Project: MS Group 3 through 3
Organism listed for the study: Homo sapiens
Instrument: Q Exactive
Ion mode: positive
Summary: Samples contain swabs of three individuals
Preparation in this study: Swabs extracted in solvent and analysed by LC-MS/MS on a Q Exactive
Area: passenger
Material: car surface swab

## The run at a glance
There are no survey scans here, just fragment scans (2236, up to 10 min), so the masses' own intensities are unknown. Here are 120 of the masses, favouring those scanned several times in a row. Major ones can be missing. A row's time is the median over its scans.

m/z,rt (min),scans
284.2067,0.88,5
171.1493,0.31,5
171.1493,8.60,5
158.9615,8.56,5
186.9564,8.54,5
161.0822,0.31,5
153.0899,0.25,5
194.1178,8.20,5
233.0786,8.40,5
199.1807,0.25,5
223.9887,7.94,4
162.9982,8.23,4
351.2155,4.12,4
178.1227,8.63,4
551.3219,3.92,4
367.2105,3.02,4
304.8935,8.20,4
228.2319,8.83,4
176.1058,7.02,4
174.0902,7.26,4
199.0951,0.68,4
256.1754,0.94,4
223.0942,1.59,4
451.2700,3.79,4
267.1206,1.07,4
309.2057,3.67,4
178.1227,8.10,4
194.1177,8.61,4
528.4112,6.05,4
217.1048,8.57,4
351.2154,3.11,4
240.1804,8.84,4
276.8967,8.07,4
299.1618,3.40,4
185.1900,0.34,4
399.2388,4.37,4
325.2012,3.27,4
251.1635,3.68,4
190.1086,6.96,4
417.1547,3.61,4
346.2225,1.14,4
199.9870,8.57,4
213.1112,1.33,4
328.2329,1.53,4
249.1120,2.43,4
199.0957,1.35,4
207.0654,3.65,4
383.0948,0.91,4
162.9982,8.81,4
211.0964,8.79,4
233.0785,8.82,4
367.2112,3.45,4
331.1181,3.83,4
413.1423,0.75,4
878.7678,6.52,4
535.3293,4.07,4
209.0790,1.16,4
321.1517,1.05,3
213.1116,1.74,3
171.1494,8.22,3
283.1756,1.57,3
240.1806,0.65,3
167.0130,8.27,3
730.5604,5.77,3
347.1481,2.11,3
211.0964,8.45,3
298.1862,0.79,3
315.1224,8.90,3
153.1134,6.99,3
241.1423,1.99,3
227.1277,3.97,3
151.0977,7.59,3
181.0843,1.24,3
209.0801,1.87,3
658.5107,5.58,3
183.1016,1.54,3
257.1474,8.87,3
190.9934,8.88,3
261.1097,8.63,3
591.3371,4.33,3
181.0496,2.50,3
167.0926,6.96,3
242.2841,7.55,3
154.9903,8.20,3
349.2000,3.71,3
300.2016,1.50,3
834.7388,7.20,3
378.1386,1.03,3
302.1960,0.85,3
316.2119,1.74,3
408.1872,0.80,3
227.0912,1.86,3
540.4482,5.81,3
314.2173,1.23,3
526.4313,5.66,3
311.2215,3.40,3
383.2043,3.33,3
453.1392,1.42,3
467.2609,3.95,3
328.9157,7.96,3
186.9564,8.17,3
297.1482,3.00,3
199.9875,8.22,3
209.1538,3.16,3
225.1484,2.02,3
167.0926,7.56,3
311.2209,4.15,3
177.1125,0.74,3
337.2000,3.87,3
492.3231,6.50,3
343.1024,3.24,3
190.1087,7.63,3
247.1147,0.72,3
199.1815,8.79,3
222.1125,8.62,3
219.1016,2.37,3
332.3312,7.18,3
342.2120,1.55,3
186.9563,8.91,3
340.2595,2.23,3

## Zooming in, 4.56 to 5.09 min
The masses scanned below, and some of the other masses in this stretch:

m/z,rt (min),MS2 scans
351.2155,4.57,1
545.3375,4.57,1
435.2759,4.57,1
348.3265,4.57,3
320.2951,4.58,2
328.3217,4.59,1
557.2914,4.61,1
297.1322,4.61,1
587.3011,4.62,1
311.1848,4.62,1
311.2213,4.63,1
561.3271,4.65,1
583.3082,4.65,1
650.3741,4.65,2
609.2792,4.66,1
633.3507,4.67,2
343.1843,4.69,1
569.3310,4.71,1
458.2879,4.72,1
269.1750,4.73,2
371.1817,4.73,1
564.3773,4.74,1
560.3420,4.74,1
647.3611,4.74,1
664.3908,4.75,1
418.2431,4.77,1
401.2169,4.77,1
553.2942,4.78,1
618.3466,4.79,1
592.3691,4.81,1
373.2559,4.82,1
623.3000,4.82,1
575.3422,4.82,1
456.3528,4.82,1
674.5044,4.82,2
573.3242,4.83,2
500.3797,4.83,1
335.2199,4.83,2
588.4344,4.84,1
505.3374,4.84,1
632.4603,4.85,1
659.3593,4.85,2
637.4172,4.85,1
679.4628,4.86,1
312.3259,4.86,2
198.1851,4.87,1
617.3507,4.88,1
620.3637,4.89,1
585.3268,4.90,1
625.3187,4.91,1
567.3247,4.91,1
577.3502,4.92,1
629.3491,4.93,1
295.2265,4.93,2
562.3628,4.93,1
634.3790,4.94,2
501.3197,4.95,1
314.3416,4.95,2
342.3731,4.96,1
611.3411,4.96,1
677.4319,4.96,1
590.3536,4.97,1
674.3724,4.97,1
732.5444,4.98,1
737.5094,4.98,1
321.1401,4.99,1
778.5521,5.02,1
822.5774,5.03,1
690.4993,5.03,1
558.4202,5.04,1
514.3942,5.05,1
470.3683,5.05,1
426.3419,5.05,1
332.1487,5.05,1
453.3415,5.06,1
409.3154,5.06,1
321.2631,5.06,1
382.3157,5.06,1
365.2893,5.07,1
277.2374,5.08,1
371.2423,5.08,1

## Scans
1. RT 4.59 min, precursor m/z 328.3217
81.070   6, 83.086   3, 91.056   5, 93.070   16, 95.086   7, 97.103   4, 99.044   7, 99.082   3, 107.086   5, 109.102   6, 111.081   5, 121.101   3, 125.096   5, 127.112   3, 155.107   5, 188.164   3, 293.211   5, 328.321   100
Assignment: Fragments with one fitting formula: 127.112 C8H15O+, 125.096 C8H13O+, 121.101 C9H13+, 111.081 C7H11O+, 109.102 C8H13+, 107.086 C8H11+, 99.044 C5H7O2+, 95.086 C7H11+, 93.070 C7H9+, 83.086 C6H11+, 81.070 C6H9+. Tentative formulas, best first: C20H42NO2+ 0.49.

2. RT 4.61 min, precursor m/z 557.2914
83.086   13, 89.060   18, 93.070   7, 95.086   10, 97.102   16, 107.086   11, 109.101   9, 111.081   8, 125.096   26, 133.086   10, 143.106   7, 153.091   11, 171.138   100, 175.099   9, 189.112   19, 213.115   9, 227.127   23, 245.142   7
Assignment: Fragments with one fitting formula: 125.096 C8H13O+, 111.081 C7H11O+, 109.101 C8H13+, 107.086 C8H11+, 97.102 C7H13+, 95.086 C7H11+, 93.070 C7H9+, 89.060 C4H9O2+, 83.086 C6H11+. Possible markers: 89.060 (polyethylene glycol unit). Tentative formulas, best first: C23H45N2O13+ 0.18.

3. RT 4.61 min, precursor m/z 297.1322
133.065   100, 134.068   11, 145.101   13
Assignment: Ion C15H21O6+, likely [M+H]+ of C15H20O6; structure open. (p = 0.75).
Peak formulas, by exact mass:
  145.101 C11H13+ loss of C4H8O6
  133.065 C9H9O+ loss of C6H12O5

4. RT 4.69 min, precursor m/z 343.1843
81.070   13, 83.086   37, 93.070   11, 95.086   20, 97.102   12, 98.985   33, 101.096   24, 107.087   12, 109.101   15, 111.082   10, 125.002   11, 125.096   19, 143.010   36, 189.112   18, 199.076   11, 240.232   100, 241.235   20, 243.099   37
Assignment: Fragments with one fitting formula: 125.096 C8H13O+, 109.101 C8H13+, 101.096 C6H13O+, 97.102 C7H13+, 95.086 C7H11+, 93.070 C7H9+, 83.086 C6H11+, 81.070 C6H9+.

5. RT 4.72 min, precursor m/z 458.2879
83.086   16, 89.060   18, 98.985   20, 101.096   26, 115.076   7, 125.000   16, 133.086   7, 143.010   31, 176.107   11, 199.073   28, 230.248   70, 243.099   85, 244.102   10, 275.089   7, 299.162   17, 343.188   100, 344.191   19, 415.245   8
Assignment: Fragments with one fitting formula: 115.076 C6H11O2+, 101.096 C6H13O+, 89.060 C4H9O2+, 83.086 C6H11+. Possible markers: 89.060 (polyethylene glycol unit). Tentative formulas, best first: C20H45NO8P+ 0.10.

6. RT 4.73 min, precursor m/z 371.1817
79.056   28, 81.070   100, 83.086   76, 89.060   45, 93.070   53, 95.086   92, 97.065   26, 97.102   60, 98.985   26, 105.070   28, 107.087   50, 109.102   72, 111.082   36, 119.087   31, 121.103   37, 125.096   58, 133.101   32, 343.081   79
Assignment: Best ion formula, uncertain: C20H28NaO5+. (p = 0.59).
Peak formulas, by exact mass:
  125.096 C8H13O+
  109.102 C8H13+
  105.070 C8H9+
  97.102 C7H13+
  97.065 C6H9O+
  95.086 C7H11+
  93.070 C7H9+
  83.086 C6H11+
  81.070 C6H9+

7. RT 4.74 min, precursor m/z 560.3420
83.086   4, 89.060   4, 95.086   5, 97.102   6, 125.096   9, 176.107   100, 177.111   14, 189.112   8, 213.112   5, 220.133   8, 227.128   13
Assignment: Best ion formula, uncertain: C28H50NO10+. Another ion of the same compound would help confirm this. (p = 0.58).
Peak formulas, by exact mass:
  227.128 C12H19O4+
  220.133 C13H18NO2+
  213.112 C11H17O4+
  189.112 C9H17O4+
  176.107 C11H14NO+
  125.096 C8H13O+
  97.102 C7H13+
  95.086 C7H11+
  89.060 C4H9O2+
  83.086 C6H11+

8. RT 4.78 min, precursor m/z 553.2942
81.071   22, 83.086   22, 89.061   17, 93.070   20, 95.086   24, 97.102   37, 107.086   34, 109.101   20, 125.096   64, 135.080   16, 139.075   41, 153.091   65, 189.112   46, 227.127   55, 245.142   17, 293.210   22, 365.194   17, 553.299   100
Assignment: Fragments with one fitting formula: 135.080 C9H11O+, 125.096 C8H13O+, 109.101 C8H13+, 107.086 C8H11+, 97.102 C7H13+, 95.086 C7H11+, 93.070 C7H9+, 83.086 C6H11+, 81.071 C6H9+. Tentative formulas, best first: C28H45N2O7S+ 0.16.

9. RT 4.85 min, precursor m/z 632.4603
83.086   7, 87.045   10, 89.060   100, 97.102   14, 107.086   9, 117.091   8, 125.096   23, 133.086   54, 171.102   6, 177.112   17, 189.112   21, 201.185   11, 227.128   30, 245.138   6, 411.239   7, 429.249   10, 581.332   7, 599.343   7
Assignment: [M+NH4]+ of C30H62O12; a weak lead is CCCCCCCCOCCOCCOCCOCCOCCOCCOCCOCCOCCOCCOCCO or something close to it. (p = 0.51).
Ranked candidates for C30H62O12 [M+NH4]+:
  CCCCCCCCOCCOCCOCCOCCOCCOCCOCCOCCOCCOCCOCCO 37%
  not listed 63%
Peak formulas, by exact mass:
  245.138 C12H21O5+
  227.128 C12H19O4+
  201.185 C12H25O2+
  189.112 C9H17O4+
  177.112 C8H17O4+
  171.102 C9H15O3+
  125.096 C8H13O+
  117.091 C6H13O2+
  107.086 C8H11+
  97.102 C7H13+
  89.060 C4H9O2+
  87.045 C4H7O2+
  83.086 C6H11+

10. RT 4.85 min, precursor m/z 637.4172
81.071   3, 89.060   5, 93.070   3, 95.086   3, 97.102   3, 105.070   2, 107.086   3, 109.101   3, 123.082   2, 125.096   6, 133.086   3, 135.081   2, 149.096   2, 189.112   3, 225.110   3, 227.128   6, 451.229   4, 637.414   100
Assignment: Comes out with scan 9, and the two masses fit one molecule, C30H62O12, as [M+NH4]+ there and [M+Na]+ here. From this scan alone: Fragments with one fitting formula: 149.096 C10H13O+, 135.081 C9H11O+, 125.096 C8H13O+, 109.101 C8H13+, 107.086 C8H11+, 105.070 C8H9+, 97.102 C7H13+, 95.086 C7H11+, 93.070 C7H9+, 89.060 C4H9O2+, 81.071 C6H9+. Possible markers: 89.060 (polyethylene glycol unit). Tentative formulas, best first: C33H57N4O8+ 0.16.

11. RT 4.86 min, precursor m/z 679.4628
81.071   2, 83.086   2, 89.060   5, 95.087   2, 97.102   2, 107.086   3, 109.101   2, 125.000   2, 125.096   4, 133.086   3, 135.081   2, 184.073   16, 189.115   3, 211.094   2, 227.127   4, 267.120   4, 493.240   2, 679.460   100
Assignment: Fragments with one fitting formula: 135.081 C9H11O+, 125.096 C8H13O+, 109.101 C8H13+, 107.086 C8H11+, 97.102 C7H13+, 89.060 C4H9O2+, 83.086 C6H11+. Possible markers: 89.060 (polyethylene glycol unit).

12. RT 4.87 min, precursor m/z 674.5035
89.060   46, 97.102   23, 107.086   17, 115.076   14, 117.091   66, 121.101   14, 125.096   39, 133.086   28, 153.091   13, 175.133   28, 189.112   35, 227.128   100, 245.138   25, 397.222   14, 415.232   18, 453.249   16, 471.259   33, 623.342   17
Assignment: [M+NH4]+ of C33H68O12; best candidate, uncertain: PPG (11), CC(O)COC(C)COC(C)COC(C)COC(C)COC(C)COC(C)COC(C)COC(C)COC(C)COC(C)CO. (p = 0.58). Class: Organooxygen compounds. This scan alone may not settle the call.
Ranked candidates for C33H68O12 [M+NH4]+:
  PPG (11), CC(O)COC(C)COC(C)COC(C)COC(C)COC(C)COC(C)COC(C)COC(C)COC(C)COC(C)CO 58%
  not listed 42%
Peak formulas, by exact mass:
  245.138 C12H21O5+
  227.128 C12H19O4+
  189.112 C9H17O4+
  175.133 C9H19O3+
  153.091 C9H13O2+
  125.096 C8H13O+
  121.101 C9H13+
  117.091 C6H13O2+
  115.076 C6H11O2+
  107.086 C8H11+
  97.102 C7H13+
  89.060 C4H9O2+

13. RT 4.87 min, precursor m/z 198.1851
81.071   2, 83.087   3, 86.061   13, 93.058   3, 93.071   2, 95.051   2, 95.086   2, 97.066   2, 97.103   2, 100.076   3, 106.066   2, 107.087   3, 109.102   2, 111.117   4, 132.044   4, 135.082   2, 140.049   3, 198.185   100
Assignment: Best ion formula, uncertain: C12H24NO+.

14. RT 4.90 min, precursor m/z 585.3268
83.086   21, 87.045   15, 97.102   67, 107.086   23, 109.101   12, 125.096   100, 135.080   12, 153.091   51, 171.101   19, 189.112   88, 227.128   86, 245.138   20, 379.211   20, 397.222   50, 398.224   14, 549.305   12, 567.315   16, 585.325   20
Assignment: Best ion formula, uncertain: C30H49O11+.
Peak formulas, by exact mass:
  585.325 C30H49O11+ (precursor)
  567.315 C30H47O10+ loss of H2O
  549.305 C30H45O9+ loss of 2 H2O
  397.222 C21H33O7+ loss of C9H16O4
  379.211 C21H31O6+
  245.138 C12H21O5+
  227.128 C12H19O4+
  189.112 C9H17O4+
  171.101 C9H15O3+
  153.091 C9H13O2+
  135.080 C9H11O+
  125.096 C8H13O+
  109.101 C8H13+
  107.086 C8H11+
  97.102 C7H13+
  87.045 C4H7O2+
  83.086 C6H11+

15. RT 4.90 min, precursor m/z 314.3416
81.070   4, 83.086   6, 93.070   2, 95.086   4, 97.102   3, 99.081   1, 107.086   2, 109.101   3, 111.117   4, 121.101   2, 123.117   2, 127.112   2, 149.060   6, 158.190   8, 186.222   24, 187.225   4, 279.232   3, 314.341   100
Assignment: Best ion formula, uncertain: C20H44NO+. (p = 0.82).
Peak formulas, by exact mass:
  314.341 C20H44NO+ (precursor)
  186.222 C12H28N+ loss of C8H16O
  158.190 C10H24N+ loss of C10H20O
  127.112 C8H15O+
  123.117 C9H15+
  111.117 C8H15+
  109.101 C8H13+
  99.081 C6H11O+
  97.102 C7H13+
  95.086 C7H11+
  83.086 C6H11+
  81.070 C6H9+

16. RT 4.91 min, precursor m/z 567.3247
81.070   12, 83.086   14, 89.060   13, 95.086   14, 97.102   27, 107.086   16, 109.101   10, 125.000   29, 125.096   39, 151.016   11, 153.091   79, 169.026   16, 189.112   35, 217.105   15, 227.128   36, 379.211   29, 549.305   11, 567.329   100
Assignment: Fragments with one fitting formula: 125.096 C8H13O+, 109.101 C8H13+, 107.086 C8H11+, 97.102 C7H13+, 95.086 C7H11+, 89.060 C4H9O2+, 83.086 C6H11+, 81.070 C6H9+. Possible markers: 89.060 (polyethylene glycol unit).

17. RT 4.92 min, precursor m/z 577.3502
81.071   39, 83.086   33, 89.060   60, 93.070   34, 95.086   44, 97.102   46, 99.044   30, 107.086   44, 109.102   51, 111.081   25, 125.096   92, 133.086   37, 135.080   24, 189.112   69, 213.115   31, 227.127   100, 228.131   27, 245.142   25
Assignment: Fragments with one fitting formula: 135.080 C9H11O+, 125.096 C8H13O+, 111.081 C7H11O+, 109.102 C8H13+, 107.086 C8H11+, 99.044 C5H7O2+, 97.102 C7H13+, 95.086 C7H11+, 93.070 C7H9+, 89.060 C4H9O2+, 83.086 C6H11+, 81.071 C6H9+. Possible markers: 89.060 (polyethylene glycol unit).

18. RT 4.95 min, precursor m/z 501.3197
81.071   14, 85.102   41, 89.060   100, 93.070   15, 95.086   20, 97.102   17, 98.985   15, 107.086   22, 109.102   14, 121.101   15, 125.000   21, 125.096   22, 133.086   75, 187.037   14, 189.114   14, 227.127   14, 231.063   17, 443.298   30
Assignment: Best ion formula, uncertain: C30H45O6+. (p = 0.86).
Peak formulas, by exact mass:
  227.127 C12H19O4+
  125.096 C8H13O+
  121.101 C9H13+
  109.102 C8H13+
  107.086 C8H11+
  97.102 C7H13+
  95.086 C7H11+
  93.070 C7H9+
  85.102 C6H13+
  81.071 C6H9+

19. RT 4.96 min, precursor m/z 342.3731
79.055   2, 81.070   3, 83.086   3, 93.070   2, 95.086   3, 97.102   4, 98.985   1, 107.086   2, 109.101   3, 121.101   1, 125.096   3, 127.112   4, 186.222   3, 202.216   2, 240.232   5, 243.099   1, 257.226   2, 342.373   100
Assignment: Best ion formula, uncertain: C22H48NO+.

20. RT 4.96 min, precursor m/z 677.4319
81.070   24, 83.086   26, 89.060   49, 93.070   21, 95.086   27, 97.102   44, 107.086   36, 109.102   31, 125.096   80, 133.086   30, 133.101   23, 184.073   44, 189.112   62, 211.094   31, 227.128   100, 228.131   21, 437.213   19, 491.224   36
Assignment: Fragments with one fitting formula: 125.096 C8H13O+, 109.102 C8H13+, 107.086 C8H11+, 97.102 C7H13+, 95.086 C7H11+, 93.070 C7H9+, 89.060 C4H9O2+, 83.086 C6H11+, 81.070 C6H9+. Possible markers: 89.060 (polyethylene glycol unit).

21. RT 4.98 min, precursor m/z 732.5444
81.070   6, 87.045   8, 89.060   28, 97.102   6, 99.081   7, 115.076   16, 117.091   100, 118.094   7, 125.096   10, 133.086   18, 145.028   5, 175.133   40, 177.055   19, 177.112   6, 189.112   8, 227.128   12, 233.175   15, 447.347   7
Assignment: [M+NH4]+ of C36H74O13; best candidate, uncertain: PPG (12), CC(O)COC(C)COC(C)COC(C)COC(C)COC(C)COC(C)COC(C)COC(C)COC(C)COC(C)COC(C)CO. (p = 0.69).
Ranked candidates for C36H74O13 [M+NH4]+:
  PPG (12), CC(O)COC(C)COC(C)COC(C)COC(C)COC(C)COC(C)COC(C)COC(C)COC(C)COC(C)COC(C)CO 69%
  OCCCOCCCOCCCOCCCOCCCOCCCOCCCOCCCOCCCOCCCOCCCOCCCO 5%
  not listed 26%
Peak formulas, by exact mass:
  233.175 C12H25O4+
  227.128 C12H19O4+
  189.112 C9H17O4+
  177.112 C8H17O4+
  177.055 C10H9O3+
  175.133 C9H19O3+
  145.028 C9H5O2+
  125.096 C8H13O+
  117.091 C6H13O2+
  115.076 C6H11O2+
  99.081 C6H11O+
  97.102 C7H13+
  89.060 C4H9O2+
  87.045 C4H7O2+
  81.070 C6H9+

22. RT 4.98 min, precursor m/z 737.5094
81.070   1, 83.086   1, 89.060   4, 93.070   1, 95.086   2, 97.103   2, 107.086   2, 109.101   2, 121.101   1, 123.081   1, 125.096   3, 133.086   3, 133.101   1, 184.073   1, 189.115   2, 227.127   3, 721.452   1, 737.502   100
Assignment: Fragments with one fitting formula: 125.096 C8H13O+, 123.081 C8H11O+, 121.101 C9H13+, 109.101 C8H13+, 107.086 C8H11+, 95.086 C7H11+, 93.070 C7H9+, 89.060 C4H9O2+, 83.086 C6H11+, 81.070 C6H9+. Possible markers: 89.060 (polyethylene glycol unit).

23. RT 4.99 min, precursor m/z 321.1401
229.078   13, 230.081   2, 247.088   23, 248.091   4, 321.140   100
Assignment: Tentative formulas, best first: C17H19F2N2O2+ 0.13.

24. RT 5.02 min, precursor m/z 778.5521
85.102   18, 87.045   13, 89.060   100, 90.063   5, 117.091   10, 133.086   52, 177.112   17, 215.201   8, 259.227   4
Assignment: [M+NH4]+ of C37H76O15; a weak lead is CCCCCCCCCOCCOCCOCCOCCOCCOCCOCCOCCOCCOCCOCCOCCOCCOCCO or something close to it. (p = 0.51).
Ranked candidates for C37H76O15 [M+NH4]+:
  CCCCCCCCCOCCOCCOCCOCCOCCOCCOCCOCCOCCOCCOCCOCCOCCOCCO 38%
  not listed 62%
Peak formulas, by exact mass:
  259.227 C15H31O3+
  215.201 C13H27O2+
  177.112 C8H17O4+
  117.091 C6H13O2+
  89.060 C4H9O2+
  87.045 C4H7O2+
  85.102 C6H13+

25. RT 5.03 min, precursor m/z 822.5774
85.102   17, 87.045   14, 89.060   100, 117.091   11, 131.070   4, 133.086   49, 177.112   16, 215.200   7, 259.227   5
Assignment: [M+NH4]+ of C39H80O16; a weak lead is CCCCCCCCCOCCOCCOCCOCCOCCOCCOCCOCCOCCOCCOCCOCCOCCOCCOCCO or something close to it. (p = 0.50).
Ranked candidates for C39H80O16 [M+NH4]+:
  CCCCCCCCCOCCOCCOCCOCCOCCOCCOCCOCCOCCOCCOCCOCCOCCOCCOCCO 34%
  CCCCCCC(C)COCCOCCOCCOCCOCCOCCOCCOCCOCCOCCOCCOCCOCCOCCOCCO (in silico) 3%
  not listed 63%
Peak formulas, by exact mass:
  259.227 C15H31O3+
  215.200 C13H27O2+
  177.112 C8H17O4+
  131.070 C6H11O3+
  117.091 C6H13O2+
  89.060 C4H9O2+
  87.045 C4H7O2+
  85.102 C6H13+

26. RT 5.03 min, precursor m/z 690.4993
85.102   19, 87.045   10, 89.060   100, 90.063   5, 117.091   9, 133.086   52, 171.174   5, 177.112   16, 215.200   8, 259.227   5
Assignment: [M+NH4]+ of C33H68O13; best candidate, uncertain: CCCCCCCCCOCCOCCOCCOCCOCCOCCOCCOCCOCCOCCOCCOCCO. (p = 0.52).
Ranked candidates for C33H68O13 [M+NH4]+:
  CCCCCCCCCOCCOCCOCCOCCOCCOCCOCCOCCOCCOCCOCCOCCO 52%
  not listed 48%
Peak formulas, by exact mass:
  259.227 C15H31O3+
  215.200 C13H27O2+
  177.112 C8H17O4+
  171.174 C11H23O+
  117.091 C6H13O2+
  89.060 C4H9O2+
  87.045 C4H7O2+
  85.102 C6H13+

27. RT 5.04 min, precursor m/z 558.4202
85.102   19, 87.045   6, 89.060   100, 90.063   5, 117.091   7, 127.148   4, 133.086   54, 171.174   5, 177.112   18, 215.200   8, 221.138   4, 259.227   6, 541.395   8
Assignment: [M+NH4]+ of C27H56O10; best candidate, uncertain: CCCCCCCCCOCCOCCOCCOCCOCCOCCOCCOCCOCCO. (p = 0.70).
Ranked candidates for C27H56O10 [M+NH4]+:
  CCCCCCCCCOCCOCCOCCOCCOCCOCCOCCOCCOCCO 70%
  not listed 30%
Peak formulas, by exact mass:
  541.395 C27H57O10+ loss of NH3
  259.227 C15H31O3+
  221.138 C10H21O5+
  215.200 C13H27O2+
  177.112 C8H17O4+
  171.174 C11H23O+
  127.148 C9H19+
  117.091 C6H13O2+
  89.060 C4H9O2+
  87.045 C4H7O2+
  85.102 C6H13+

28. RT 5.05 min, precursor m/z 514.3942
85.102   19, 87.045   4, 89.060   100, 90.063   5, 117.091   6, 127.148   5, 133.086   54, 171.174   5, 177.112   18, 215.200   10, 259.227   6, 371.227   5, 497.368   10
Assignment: [M+NH4]+ of C25H52O9; best candidate, uncertain: CCCCCCCCCOCCOCCOCCOCCOCCOCCOCCOCCO. (p = 0.65). Class: Organooxygen compounds.
Ranked candidates for C25H52O9 [M+NH4]+:
  CCCCCCCCCOCCOCCOCCOCCOCCOCCOCCOCCO 65%
  not listed 35%
Peak formulas, by exact mass:
  497.368 C25H53O9+ loss of NH3
  371.227 C16H35O9+ loss of C9H21N
  259.227 C15H31O3+
  215.200 C13H27O2+
  177.112 C8H17O4+
  171.174 C11H23O+
  127.148 C9H19+
  117.091 C6H13O2+
  89.060 C4H9O2+
  87.045 C4H7O2+
  85.102 C6H13+

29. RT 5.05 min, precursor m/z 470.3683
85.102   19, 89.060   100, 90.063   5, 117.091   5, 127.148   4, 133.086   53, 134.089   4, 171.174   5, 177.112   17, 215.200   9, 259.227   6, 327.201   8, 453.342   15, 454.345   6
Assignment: [M+NH4]+ of C23H48O8; best candidate, uncertain: CCCCCCCCCOCCOCCOCCOCCOCCOCCOCCO. (p = 0.62).
Ranked candidates for C23H48O8 [M+NH4]+:
  CCCCCCCCCOCCOCCOCCOCCOCCOCCOCCO 62%
  not listed 38%
Peak formulas, by exact mass:
  453.342 C23H49O8+ loss of NH3
  327.201 C14H31O8+ loss of C9H21N
  215.200 C13H27O2+
  177.112 C8H17O4+
  171.174 C11H23O+
  127.148 C9H19+
  117.091 C6H13O2+
  89.060 C4H9O2+
  85.102 C6H13+

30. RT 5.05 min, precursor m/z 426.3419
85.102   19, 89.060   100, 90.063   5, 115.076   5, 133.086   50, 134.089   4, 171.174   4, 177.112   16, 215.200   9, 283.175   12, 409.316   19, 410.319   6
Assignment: [M+NH4]+ of C21H44O7; best candidate, uncertain: CCCCCCCCCOCCOCCOCCOCCOCCOCCO. (p = 0.66).
Ranked candidates for C21H44O7 [M+NH4]+:
  CCCCCCCCCOCCOCCOCCOCCOCCOCCO 66%
  not listed 34%
Peak formulas, by exact mass:
  409.316 C21H45O7+ loss of NH3
  283.175 C12H27O7+ loss of C9H21N
  215.200 C13H27O2+
  177.112 C8H17O4+
  171.174 C11H23O+
  115.076 C6H11O2+
  89.060 C4H9O2+
  85.102 C6H13+

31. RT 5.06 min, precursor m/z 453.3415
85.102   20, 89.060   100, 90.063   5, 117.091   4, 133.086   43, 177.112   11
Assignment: Elutes with scan 29, and the two masses fit one molecule, C23H48O8, as [M+NH4]+ there and [M+H]+ here. [M+H]+ of C23H48O8; best candidate, uncertain: CCCCCCCCCOCCOCCOCCOCCOCCOCCOCCO. (p = 0.52).
Ranked candidates for C23H48O8 [M+H]+:
  CCCCCCCCCOCCOCCOCCOCCOCCOCCOCCO 52%
  CC(C)CCCCCCOCCOCCOCCOCCOCCOCCOCCO (in silico) 3%
  not listed 45%
Peak formulas, by exact mass:
  177.112 C8H17O4+
  117.091 C6H13O2+
  89.060 C4H9O2+
  85.102 C6H13+

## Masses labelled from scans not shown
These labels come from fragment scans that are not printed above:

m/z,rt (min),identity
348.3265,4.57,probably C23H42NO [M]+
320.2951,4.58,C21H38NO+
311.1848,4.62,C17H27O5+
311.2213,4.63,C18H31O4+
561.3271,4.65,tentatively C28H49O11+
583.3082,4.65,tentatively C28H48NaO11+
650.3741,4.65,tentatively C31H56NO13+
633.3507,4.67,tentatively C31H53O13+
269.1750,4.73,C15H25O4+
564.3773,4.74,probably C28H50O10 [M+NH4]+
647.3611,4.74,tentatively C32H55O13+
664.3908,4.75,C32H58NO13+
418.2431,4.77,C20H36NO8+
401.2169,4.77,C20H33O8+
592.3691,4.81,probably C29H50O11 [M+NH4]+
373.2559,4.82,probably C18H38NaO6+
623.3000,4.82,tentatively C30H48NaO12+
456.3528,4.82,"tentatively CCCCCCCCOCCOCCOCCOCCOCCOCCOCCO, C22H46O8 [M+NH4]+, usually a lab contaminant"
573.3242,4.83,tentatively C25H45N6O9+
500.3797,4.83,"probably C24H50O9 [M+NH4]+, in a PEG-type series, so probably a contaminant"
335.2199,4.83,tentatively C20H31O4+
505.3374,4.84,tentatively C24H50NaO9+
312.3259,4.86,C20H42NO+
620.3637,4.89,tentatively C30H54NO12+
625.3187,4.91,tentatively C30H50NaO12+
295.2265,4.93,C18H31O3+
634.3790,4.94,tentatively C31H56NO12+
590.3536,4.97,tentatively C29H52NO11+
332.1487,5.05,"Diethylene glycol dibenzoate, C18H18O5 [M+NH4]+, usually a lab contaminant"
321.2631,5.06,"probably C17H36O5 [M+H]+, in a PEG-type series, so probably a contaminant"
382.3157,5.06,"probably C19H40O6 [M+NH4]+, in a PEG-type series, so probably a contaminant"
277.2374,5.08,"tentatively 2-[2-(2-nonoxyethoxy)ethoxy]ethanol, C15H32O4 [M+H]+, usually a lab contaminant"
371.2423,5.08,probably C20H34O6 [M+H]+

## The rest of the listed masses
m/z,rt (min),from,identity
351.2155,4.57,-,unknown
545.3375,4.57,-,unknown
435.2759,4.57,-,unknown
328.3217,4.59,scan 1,unknown
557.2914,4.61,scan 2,unknown
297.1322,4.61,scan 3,probably C15H20O6 [M+H]+
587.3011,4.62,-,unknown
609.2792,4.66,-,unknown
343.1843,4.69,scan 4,unknown
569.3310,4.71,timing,probably [M+Na]+ of the molecule that gives 564.3773 (C28H50O10)
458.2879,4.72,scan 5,unknown
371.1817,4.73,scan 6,tentatively C20H28NaO5+
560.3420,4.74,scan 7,tentatively C28H50NO10+
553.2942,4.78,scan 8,unknown
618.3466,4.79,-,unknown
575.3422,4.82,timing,probably [M+H]+ of the molecule that gives 592.3691 (C29H50O11)
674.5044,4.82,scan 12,"tentatively PPG (11), C33H68O12 [M+NH4]+, usually a lab contaminant"
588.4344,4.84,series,"probably a PEG-type polymer or detergent, one of a series 44.026 Da apart in neutral mass"
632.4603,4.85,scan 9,"tentatively CCCCCCCCOCCOCCOCCOCCOCCOCCOCCOCCOCCOCCOCCO or an isomer, C30H62O12 [M+NH4]+, usually a lab contaminant"
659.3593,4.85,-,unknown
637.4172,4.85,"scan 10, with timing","probably [M+Na]+ of the molecule that gives 632.4603 (tentatively CCCCCCCCOCCOCCOCCOCCOCCOCCOCCOCCOCCOCCOCCO or an isomer), usually a lab contaminant"
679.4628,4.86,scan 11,unknown
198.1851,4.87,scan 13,tentatively C12H24NO+
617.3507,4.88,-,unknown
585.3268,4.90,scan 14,tentatively C30H49O11+
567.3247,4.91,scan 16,unknown
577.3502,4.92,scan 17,unknown
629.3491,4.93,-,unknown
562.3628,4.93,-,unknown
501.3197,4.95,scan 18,tentatively C30H45O6+
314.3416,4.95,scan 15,tentatively C20H44NO+
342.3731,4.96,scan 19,tentatively C22H48NO+
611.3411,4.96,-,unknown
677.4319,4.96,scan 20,unknown
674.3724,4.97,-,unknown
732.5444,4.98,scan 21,"tentatively PPG (12), C36H74O13 [M+NH4]+, usually a lab contaminant"
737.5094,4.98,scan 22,unknown
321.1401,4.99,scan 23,unknown
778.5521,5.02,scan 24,"tentatively CCCCCCCCCOCCOCCOCCOCCOCCOCCOCCOCCOCCOCCOCCOCCOCCOCCO or an isomer, C37H76O15 [M+NH4]+, usually a lab contaminant"
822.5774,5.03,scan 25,"tentatively CCCCCCCCCOCCOCCOCCOCCOCCOCCOCCOCCOCCOCCOCCOCCOCCOCCOCCO or an isomer, C39H80O16 [M+NH4]+, usually a lab contaminant"
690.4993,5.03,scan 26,"tentatively CCCCCCCCCOCCOCCOCCOCCOCCOCCOCCOCCOCCOCCOCCOCCO, C33H68O13 [M+NH4]+, usually a lab contaminant"
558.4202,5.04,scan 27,"tentatively CCCCCCCCCOCCOCCOCCOCCOCCOCCOCCOCCOCCO, C27H56O10 [M+NH4]+, usually a lab contaminant"
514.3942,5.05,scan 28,"tentatively CCCCCCCCCOCCOCCOCCOCCOCCOCCOCCOCCO, C25H52O9 [M+NH4]+, usually a lab contaminant"
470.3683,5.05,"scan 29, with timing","probably [M+NH4]+ of the molecule that gives 453.3415 (tentatively CCCCCCCCCOCCOCCOCCOCCOCCOCCOCCO), usually a lab contaminant"
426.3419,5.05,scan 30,"tentatively CCCCCCCCCOCCOCCOCCOCCOCCOCCO, C21H44O7 [M+NH4]+, usually a lab contaminant"
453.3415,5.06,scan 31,"tentatively CCCCCCCCCOCCOCCOCCOCCOCCOCCOCCO, C23H48O8 [M+H]+, usually a lab contaminant"
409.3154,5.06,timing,"probably [M+H]+ of the molecule that gives 426.3419 (tentatively CCCCCCCCCOCCOCCOCCOCCOCCOCCO), usually a lab contaminant"
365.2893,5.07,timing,"probably [M+H]+ of the molecule that gives 382.3157 (C19H40O6), in a PEG-type series, so probably a contaminant"

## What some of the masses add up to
- At 4.74 min, 2 masses probably come from one molecule, C28H50O10: 564.3773 [M+NH4]+ and 569.3310 [M+Na]+.
- At 4.81 min, 2 masses probably come from one molecule, C29H50O11: 592.3691 [M+NH4]+ and 575.3422 [M+H]+.
- At 4.85 min, 2 masses probably come from one molecule, tentatively CCCCCCCCOCCOCCOCCOCCOCCOCCOCCOCCOCCOCCOCCO or an isomer (C30H62O12), usually a lab contaminant: 632.4603 [M+NH4]+ and 637.4172 [M+Na]+.
- At 5.05 min, 2 masses probably come from one molecule, tentatively CCCCCCCCCOCCOCCOCCOCCOCCOCCO (C21H44O7), usually a lab contaminant: 426.3419 [M+NH4]+ and 409.3154 [M+H]+.
- At 5.06 min, 2 masses probably come from one molecule, tentatively CCCCCCCCCOCCOCCOCCOCCOCCOCCOCCO (C23H48O8), usually a lab contaminant: 453.3415 [M+H]+ and 470.3683 [M+NH4]+.
- At 5.06 min, 2 masses probably come from one molecule, C19H40O6, in a PEG-type series, so probably a contaminant: 382.3157 [M+NH4]+ and 365.2893 [M+H]+.